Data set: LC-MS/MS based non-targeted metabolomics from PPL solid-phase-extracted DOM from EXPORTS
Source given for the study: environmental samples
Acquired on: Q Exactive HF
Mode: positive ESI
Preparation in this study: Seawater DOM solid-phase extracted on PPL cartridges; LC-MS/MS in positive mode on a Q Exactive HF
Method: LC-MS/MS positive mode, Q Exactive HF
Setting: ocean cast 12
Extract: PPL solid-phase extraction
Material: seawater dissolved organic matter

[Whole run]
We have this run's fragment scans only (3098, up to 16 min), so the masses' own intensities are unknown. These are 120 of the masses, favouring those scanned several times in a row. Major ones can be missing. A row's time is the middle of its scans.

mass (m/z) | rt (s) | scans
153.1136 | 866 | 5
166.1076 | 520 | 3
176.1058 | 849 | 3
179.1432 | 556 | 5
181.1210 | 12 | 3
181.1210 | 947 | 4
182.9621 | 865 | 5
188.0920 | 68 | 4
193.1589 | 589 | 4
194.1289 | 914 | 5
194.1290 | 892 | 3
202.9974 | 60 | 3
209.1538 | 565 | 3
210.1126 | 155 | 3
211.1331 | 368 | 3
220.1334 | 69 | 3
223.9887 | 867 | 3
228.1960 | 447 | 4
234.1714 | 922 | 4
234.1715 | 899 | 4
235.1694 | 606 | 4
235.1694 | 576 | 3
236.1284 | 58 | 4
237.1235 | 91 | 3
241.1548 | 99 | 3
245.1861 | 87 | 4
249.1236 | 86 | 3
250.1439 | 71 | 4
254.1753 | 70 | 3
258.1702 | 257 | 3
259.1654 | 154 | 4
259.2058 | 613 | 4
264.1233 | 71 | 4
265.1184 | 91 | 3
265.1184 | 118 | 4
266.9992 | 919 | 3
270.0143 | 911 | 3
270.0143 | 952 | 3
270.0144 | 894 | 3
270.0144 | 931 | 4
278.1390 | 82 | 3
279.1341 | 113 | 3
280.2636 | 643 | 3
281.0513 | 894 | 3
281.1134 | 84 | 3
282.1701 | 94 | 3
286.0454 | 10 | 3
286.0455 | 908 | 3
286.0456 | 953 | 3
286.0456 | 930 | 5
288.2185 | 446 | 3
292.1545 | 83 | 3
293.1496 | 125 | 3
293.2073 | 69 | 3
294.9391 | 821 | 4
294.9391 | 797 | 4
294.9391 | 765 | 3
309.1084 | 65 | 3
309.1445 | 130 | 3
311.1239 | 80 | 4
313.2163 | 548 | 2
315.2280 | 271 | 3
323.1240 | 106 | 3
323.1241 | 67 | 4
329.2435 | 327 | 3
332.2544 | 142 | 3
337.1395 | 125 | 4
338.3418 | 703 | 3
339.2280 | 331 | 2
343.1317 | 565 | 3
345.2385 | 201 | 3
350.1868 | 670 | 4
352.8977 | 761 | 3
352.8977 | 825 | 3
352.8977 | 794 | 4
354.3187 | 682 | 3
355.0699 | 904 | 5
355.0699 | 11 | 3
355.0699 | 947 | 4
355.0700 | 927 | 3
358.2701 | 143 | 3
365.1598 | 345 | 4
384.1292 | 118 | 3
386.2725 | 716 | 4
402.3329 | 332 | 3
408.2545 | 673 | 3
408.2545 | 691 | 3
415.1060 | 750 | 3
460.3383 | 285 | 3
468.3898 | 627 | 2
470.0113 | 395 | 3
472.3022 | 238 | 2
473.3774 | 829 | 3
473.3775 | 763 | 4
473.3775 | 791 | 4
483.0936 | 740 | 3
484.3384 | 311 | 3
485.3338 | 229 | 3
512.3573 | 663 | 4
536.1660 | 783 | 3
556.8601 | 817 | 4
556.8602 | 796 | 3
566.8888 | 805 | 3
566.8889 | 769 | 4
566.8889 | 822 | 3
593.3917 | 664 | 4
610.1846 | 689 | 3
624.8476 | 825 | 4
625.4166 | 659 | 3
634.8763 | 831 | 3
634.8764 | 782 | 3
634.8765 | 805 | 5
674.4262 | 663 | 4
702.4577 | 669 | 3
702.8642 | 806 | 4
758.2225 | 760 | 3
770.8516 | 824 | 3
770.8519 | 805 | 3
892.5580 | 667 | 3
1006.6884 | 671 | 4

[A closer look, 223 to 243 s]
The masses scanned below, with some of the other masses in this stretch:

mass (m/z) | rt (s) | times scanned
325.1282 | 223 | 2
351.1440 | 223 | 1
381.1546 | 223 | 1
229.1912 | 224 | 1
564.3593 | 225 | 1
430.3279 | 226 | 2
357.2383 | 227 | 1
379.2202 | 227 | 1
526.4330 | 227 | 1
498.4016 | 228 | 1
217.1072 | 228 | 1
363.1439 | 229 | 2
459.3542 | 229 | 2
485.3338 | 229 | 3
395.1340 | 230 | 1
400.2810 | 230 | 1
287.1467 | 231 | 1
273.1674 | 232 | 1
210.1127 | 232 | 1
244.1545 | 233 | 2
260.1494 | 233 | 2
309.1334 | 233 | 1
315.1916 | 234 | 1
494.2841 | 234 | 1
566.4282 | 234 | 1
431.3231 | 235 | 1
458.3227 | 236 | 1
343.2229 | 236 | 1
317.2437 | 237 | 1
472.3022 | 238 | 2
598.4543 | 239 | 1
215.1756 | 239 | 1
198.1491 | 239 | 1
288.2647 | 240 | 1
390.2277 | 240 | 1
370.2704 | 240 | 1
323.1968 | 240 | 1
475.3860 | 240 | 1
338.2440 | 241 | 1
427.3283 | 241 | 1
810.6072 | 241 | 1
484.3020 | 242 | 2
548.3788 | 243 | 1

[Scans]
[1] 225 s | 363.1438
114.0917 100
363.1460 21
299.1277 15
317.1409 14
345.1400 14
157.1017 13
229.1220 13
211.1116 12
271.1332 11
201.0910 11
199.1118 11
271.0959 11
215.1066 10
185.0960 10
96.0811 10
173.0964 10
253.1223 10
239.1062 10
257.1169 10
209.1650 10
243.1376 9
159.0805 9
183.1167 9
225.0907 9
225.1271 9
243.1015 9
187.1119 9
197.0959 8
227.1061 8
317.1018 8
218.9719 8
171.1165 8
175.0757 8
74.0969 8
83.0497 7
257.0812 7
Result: Likely formula C19H22O7 ([M+H]+, ion C19H23O7+).

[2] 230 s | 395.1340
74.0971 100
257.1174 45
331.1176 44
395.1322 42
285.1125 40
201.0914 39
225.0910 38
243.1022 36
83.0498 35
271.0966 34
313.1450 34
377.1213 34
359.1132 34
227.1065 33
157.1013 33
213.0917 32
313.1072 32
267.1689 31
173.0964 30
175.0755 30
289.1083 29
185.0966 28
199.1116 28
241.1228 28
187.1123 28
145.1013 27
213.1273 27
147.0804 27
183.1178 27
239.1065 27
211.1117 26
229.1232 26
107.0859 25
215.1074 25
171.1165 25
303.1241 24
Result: Likely formula C19H22O9 ([M+H]+, ion C19H23O9+).
Assigned peaks:
  395.1322 C19H23O9+ (precursor)
  359.1132 C19H19O7+ (2 H2O lost)
  303.1241 C17H19O5+ (C2H4O4 lost)
  289.1083 C16H17O5+
  285.1125 C17H17O4+
  271.0966 C16H15O4+
  257.1174 C16H17O3+
  243.1022 C15H15O3+
  241.1228 C16H17O2+
  229.1232 C15H17O2+
  225.0910 C15H13O2+
  215.1074 C14H15O2+
  213.1273 C15H17O+
  213.0917 C14H13O2+
  211.1117 C15H15O+
  201.0914 C13H13O2+
  199.1116 C14H15O+
  187.1123 C13H15O+
  185.0966 C13H13O+
  183.1178 C14H15+
  175.0755 C11H11O2+
  173.0964 C12H13O+
  157.1013 C12H13+
  147.0804 C10H11O+
  145.1013 C11H13+
  107.0859 C8H11+
  83.0498 C5H7O+

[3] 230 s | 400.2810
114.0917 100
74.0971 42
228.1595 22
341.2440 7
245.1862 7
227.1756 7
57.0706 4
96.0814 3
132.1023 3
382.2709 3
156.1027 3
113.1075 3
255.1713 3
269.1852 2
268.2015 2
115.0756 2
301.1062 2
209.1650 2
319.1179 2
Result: Tentatively 6-[6-(6-acetamidohexanoylamino)hexanoylamino]hexanoic acid, CC(=O)NCCCCCC(=O)NCCCCCC(=O)NCCCCCC(=O)O (C20H37N3O5, [M+H]+). Class: Fatty Acyls.
Assigned peaks:
  341.2440 C18H33N2O4+ (C2H5NO lost)
  245.1862 C12H25N2O3+
  228.1595 C12H22NO3+
  227.1756 C12H23N2O2+
  114.0917 C6H12NO+
  74.0971 C4H12N+
  57.0706 C4H9+
Possible structures for C20H37N3O5 [M+H]+ (probability):
  6-[6-(6-acetamidohexanoylamino)hexanoylamino]hexanoic acid, CC(=O)NCCCCCC(=O)NCCCCCC(=O)NCCCCCC(=O)O: 0.58
  something else: 0.42

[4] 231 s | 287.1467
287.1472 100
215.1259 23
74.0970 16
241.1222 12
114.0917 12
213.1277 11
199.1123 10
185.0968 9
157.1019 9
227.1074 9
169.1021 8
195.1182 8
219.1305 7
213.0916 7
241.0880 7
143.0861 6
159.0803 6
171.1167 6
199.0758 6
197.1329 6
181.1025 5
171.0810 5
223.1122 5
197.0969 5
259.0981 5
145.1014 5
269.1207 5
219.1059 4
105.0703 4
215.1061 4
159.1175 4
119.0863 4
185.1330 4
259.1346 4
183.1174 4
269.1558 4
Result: Reads as calcium adduct ion (CaC12H27N2OS+).

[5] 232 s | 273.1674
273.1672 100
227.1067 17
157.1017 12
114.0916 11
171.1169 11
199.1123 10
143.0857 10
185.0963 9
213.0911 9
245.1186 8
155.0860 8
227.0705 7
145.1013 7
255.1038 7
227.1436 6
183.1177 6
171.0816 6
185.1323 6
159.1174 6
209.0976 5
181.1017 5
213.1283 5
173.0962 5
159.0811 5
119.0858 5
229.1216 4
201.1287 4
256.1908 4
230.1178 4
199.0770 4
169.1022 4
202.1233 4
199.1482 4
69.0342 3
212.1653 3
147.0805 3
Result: The ion is C12H26NaO5+. This ion alone may not settle the call.

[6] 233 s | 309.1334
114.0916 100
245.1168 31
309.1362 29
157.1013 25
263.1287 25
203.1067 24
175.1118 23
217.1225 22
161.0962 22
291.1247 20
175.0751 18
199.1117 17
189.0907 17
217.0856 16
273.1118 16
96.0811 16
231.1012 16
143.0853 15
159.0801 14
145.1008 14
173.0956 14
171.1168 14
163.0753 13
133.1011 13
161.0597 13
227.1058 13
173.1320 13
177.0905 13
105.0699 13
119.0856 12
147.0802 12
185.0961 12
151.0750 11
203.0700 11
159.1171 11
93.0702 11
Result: The ion is C16H21O6+. This ion alone may not settle the call.
Assigned peaks:
  309.1362 C16H21O6+ (precursor)
  291.1247 C16H19O5+ (H2O lost)
  263.1287 C15H19O4+ (CH2O2 lost)
  217.1225 C14H17O2+ (C2H4O4 lost)
  203.1067 C13H15O2+
  199.1117 C14H15O+
  185.0961 C13H13O+
  175.1118 C12H15O+
  175.0751 C11H11O2+
  171.1168 C13H15+
  163.0753 C10H11O2+
  161.0962 C11H13O+
  161.0597 C10H9O2+
  159.1171 C12H15+
  159.0801 C11H11O+
  157.1013 C12H13+
  151.0750 C9H11O2+
  147.0802 C10H11O+
  145.1008 C11H13+
  143.0853 C11H11+
  133.1011 C10H13+
  119.0856 C9H11+
  105.0699 C8H9+
  93.0702 C7H9+

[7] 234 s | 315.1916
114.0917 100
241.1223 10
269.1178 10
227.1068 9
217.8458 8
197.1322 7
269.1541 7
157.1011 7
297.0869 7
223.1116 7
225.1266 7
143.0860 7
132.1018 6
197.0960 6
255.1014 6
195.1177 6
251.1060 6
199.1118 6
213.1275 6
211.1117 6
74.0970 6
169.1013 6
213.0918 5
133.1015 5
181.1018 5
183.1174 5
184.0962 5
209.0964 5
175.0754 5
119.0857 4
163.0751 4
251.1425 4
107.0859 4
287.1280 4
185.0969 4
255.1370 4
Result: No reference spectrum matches. No confident formula. Fragments with one fitting formula: 133.1015 C10H13+, 114.0917 C6H12NO+, 74.0970 C4H12N+.

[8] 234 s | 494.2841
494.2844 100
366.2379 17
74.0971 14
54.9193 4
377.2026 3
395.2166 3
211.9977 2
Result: Likely formula C23H41N3O7 ([M+Na]+, ion C23H41N3NaO7+). This ion alone may not settle the call.
Assigned peaks:
  494.2844 C23H41N3NaO7+ (precursor)
  395.2166 C18H32N2NaO6+ (C5H9NO lost)
  366.2379 C17H33N3NaO4+
  74.0971 C4H12N+

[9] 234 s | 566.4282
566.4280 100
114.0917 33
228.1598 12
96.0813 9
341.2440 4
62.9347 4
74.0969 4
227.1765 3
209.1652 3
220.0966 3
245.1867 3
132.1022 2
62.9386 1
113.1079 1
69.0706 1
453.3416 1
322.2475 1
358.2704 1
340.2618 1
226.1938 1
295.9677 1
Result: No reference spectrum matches. No confident formula. Fragments with one fitting formula: 132.1022 C6H14NO2+, 114.0917 C6H12NO+, 96.0813 C6H10N+, 74.0969 C4H12N+.

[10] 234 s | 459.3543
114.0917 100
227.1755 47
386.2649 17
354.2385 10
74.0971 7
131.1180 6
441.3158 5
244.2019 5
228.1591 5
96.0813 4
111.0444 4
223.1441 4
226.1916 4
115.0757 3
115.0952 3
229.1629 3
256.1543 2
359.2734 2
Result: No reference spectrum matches. No confident formula. Fragments with one fitting formula: 131.1180 C6H15N2O+, 114.0917 C6H12NO+, 74.0971 C4H12N+.

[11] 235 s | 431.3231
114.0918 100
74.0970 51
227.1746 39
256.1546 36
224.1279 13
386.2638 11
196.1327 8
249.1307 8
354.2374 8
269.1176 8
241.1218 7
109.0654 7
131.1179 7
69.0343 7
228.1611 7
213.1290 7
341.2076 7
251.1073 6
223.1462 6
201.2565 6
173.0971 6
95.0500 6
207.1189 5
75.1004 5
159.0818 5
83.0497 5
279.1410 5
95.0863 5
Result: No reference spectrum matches. No confident formula. Fragments with one fitting formula: 114.0918 C6H12NO+, 109.0654 C7H9O+, 95.0863 C7H11+, 95.0500 C6H7O+, 83.0497 C5H7O+, 74.0970 C4H12N+.

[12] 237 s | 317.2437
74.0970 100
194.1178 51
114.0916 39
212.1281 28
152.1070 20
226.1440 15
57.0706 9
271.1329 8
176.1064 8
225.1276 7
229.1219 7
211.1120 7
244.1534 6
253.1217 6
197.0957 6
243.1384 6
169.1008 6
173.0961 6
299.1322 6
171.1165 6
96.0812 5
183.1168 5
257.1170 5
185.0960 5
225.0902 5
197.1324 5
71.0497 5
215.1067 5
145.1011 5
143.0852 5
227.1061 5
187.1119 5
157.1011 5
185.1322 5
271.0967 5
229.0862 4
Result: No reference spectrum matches. No confident formula. Fragments with one fitting formula: 114.0916 C6H12NO+, 96.0812 C6H10N+, 74.0970 C4H12N+, 71.0497 C4H7O+.

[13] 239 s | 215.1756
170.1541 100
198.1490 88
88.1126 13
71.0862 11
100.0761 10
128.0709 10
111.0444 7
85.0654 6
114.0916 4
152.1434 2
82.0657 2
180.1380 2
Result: Tentatively N'-pentylhexanediamide, CCCCCNC(=O)CCCCC(N)=O (C11H22N2O2, [M+H]+). Class: Fatty Acyls.
Assigned peaks:
  198.1490 C11H20NO2+ (NH3 lost)
  170.1541 C10H20NO+ (CH3NO lost)
  128.0709 C6H10NO2+ (C5H13N lost)
  111.0444 C6H7O2+
  100.0761 C5H10NO+
  88.1126 C5H14N+
  85.0654 C5H9O+
  71.0862 C5H11+
Possible structures for C11H22N2O2 [M+H]+ (probability):
  N'-pentylhexanediamide, CCCCCNC(=O)CCCCC(N)=O: 0.51
  N'-(3-methylbutyl)hexanediamide, CC(C)CCNC(=O)CCCCC(N)=O: 0.09
  something else: 0.40

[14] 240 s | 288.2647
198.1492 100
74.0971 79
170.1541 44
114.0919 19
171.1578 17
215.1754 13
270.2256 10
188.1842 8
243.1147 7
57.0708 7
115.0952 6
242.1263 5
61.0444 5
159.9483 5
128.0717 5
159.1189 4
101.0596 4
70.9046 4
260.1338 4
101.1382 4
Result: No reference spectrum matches. No confident formula. Fragments with one fitting formula: 170.1541 C10H20NO+, 114.0919 C6H12NO+, 74.0971 C4H12N+.

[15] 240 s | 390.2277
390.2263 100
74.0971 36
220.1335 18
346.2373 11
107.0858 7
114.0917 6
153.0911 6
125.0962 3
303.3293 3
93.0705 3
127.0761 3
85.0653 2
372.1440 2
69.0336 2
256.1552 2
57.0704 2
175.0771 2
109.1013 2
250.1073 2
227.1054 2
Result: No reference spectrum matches. No confident formula. Fragments with one fitting formula: 127.0761 C7H11O2+, 125.0962 C8H13O+, 114.0917 C6H12NO+, 109.1013 C8H13+, 107.0858 C8H11+, 93.0705 C7H9+, 85.0653 C5H9O+, 74.0971 C4H12N+, 69.0336 C4H5O+, 57.0704 C4H9+.

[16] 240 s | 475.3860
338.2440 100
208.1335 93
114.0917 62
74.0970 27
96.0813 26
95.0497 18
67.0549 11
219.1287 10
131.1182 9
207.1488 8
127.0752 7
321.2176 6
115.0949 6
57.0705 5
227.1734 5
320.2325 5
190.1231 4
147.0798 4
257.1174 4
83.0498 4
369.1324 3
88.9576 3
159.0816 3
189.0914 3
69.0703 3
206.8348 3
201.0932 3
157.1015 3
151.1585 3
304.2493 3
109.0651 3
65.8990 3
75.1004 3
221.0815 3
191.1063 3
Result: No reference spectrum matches. No confident formula. Fragments with one fitting formula: 131.1182 C6H15N2O+, 114.0917 C6H12NO+, 96.0813 C6H10N+, 95.0497 C6H7O+, 74.0970 C4H12N+, 67.0549 C5H7+, 57.0705 C4H9+.

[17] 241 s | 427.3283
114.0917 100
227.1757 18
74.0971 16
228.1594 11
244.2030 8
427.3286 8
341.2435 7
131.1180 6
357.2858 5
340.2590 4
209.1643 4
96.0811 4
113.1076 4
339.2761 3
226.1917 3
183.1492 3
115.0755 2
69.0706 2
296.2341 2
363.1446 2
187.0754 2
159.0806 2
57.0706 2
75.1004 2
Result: Likely formula C22H42N4O4 ([M+H]+, ion C22H43N4O4+).
Assigned peaks:
  427.3286 C22H43N4O4+ (precursor)
  244.2030 C12H26N3O2+
  228.1594 C12H22NO3+
  227.1757 C12H23N2O2+
  131.1180 C6H15N2O+
  114.0917 C6H12NO+
  74.0971 C4H12N+
Possible structures for C22H42N4O4 [M+H]+ (probability):
  CCCC(=O)NCCCCCC(=O)NCCCCCC(=O)NCCCCCC(N)=O (in silico): 0.16
  something else: 0.84

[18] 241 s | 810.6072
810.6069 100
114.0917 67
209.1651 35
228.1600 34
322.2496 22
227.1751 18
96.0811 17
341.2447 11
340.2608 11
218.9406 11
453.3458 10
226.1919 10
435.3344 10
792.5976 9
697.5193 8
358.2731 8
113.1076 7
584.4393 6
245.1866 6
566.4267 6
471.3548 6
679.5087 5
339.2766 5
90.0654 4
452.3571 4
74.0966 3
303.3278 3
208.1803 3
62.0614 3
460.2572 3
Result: Likely formula C42H79N7O8 ([M+H]+, ion C42H80N7O8+).
Assigned peaks:
  810.6069 C42H80N7O8+ (precursor)
  792.5976 C42H78N7O7+ (H2O lost)
  584.4393 C30H58N5O6+
  566.4267 C25H56N7O7+
  453.3458 C24H45N4O4+
  452.3571 C19H46N7O5+
  358.2731 C19H32N7+
  341.2447 C18H33N2O4+
  340.2608 C18H34N3O3+
  339.2766 C18H35N4O2+
  322.2496 C18H32N3O2+
  245.1866 C12H25N2O3+
  228.1600 C12H22NO3+
  226.1919 C12H24N3O+
  209.1651 C12H21N2O+
  114.0917 C6H12NO+
  113.1076 C6H13N2+
  96.0811 C6H10N+
  74.0966 C4H12N+
Possible structures for C42H79N7O8 [M+H]+ (probability):
  NCCCCCC(=O)NCCCCCC(=O)NCCCCCC(=O)NCCCCCC(=O)NCCCCCC(=O)NCCCCCC(=O)NCCCCCC(=O)O (in silico): 0.17
  something else: 0.83

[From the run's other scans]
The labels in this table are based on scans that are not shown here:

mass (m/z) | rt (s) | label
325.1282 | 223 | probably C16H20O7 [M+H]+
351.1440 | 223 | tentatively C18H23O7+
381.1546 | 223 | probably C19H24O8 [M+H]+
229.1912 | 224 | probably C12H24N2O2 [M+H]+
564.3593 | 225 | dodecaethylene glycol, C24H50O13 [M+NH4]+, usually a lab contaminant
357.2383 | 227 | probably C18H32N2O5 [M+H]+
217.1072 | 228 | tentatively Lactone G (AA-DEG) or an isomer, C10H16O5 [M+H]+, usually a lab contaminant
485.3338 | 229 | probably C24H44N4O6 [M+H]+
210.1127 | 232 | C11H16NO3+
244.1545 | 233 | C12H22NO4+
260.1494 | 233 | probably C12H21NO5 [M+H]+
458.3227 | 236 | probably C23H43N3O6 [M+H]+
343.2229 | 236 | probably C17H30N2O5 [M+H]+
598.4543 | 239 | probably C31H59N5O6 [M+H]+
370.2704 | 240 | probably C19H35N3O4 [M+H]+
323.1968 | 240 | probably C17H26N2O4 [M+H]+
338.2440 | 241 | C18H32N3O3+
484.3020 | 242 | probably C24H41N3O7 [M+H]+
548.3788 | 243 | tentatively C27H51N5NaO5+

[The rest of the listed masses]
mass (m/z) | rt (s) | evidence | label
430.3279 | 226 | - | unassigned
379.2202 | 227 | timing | probably [M+Na]+ of the molecule that gives 357.2383 (C18H32N2O5)
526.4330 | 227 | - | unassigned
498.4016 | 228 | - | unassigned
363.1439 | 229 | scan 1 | probably C19H22O7 [M+H]+
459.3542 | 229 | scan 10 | unassigned
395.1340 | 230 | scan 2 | probably C19H22O9 [M+H]+
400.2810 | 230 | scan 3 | tentatively 6-[6-(6-acetamidohexanoylamino)hexanoylamino]hexanoic acid, C20H37N3O5 [M+H]+, usually a lab contaminant
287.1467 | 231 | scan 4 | probably a calcium adduct ion
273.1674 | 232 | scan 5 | probably C12H26NaO5+
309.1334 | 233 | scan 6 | probably C16H21O6+
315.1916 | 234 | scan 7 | unassigned
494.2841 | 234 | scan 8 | probably C23H41N3O7 [M+Na]+
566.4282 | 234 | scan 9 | unassigned
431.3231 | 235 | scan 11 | unassigned
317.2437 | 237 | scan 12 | unassigned
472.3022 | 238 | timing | probably [M+H]+ of the molecule that gives 494.2841 (C23H41N3O7)
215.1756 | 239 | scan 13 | tentatively N'-pentylhexanediamide, C11H22N2O2 [M+H]+
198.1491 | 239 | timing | probably [M+H-NH3]+ of the molecule that gives 215.1756 (tentatively N'-pentylhexanediamide)
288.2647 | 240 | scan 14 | unassigned
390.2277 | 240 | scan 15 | unassigned
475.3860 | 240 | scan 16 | unassigned
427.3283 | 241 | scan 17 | probably C22H42N4O4 [M+H]+
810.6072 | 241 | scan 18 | probably C42H79N7O8 [M+H]+

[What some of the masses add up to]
- At 227 s, 2 masses probably come from one molecule, C18H32N2O5: 357.2383 [M+H]+ and 379.2202 [M+Na]+.
- At 234 s, 2 masses probably come from one molecule, C23H41N3O7: 494.2841 [M+Na]+ and 472.3022 [M+H]+.
- At 239 s, 2 masses probably come from one molecule, tentatively N'-pentylhexanediamide (C11H22N2O2): 215.1756 [M+H]+ and 198.1491 [M+H-NH3]+.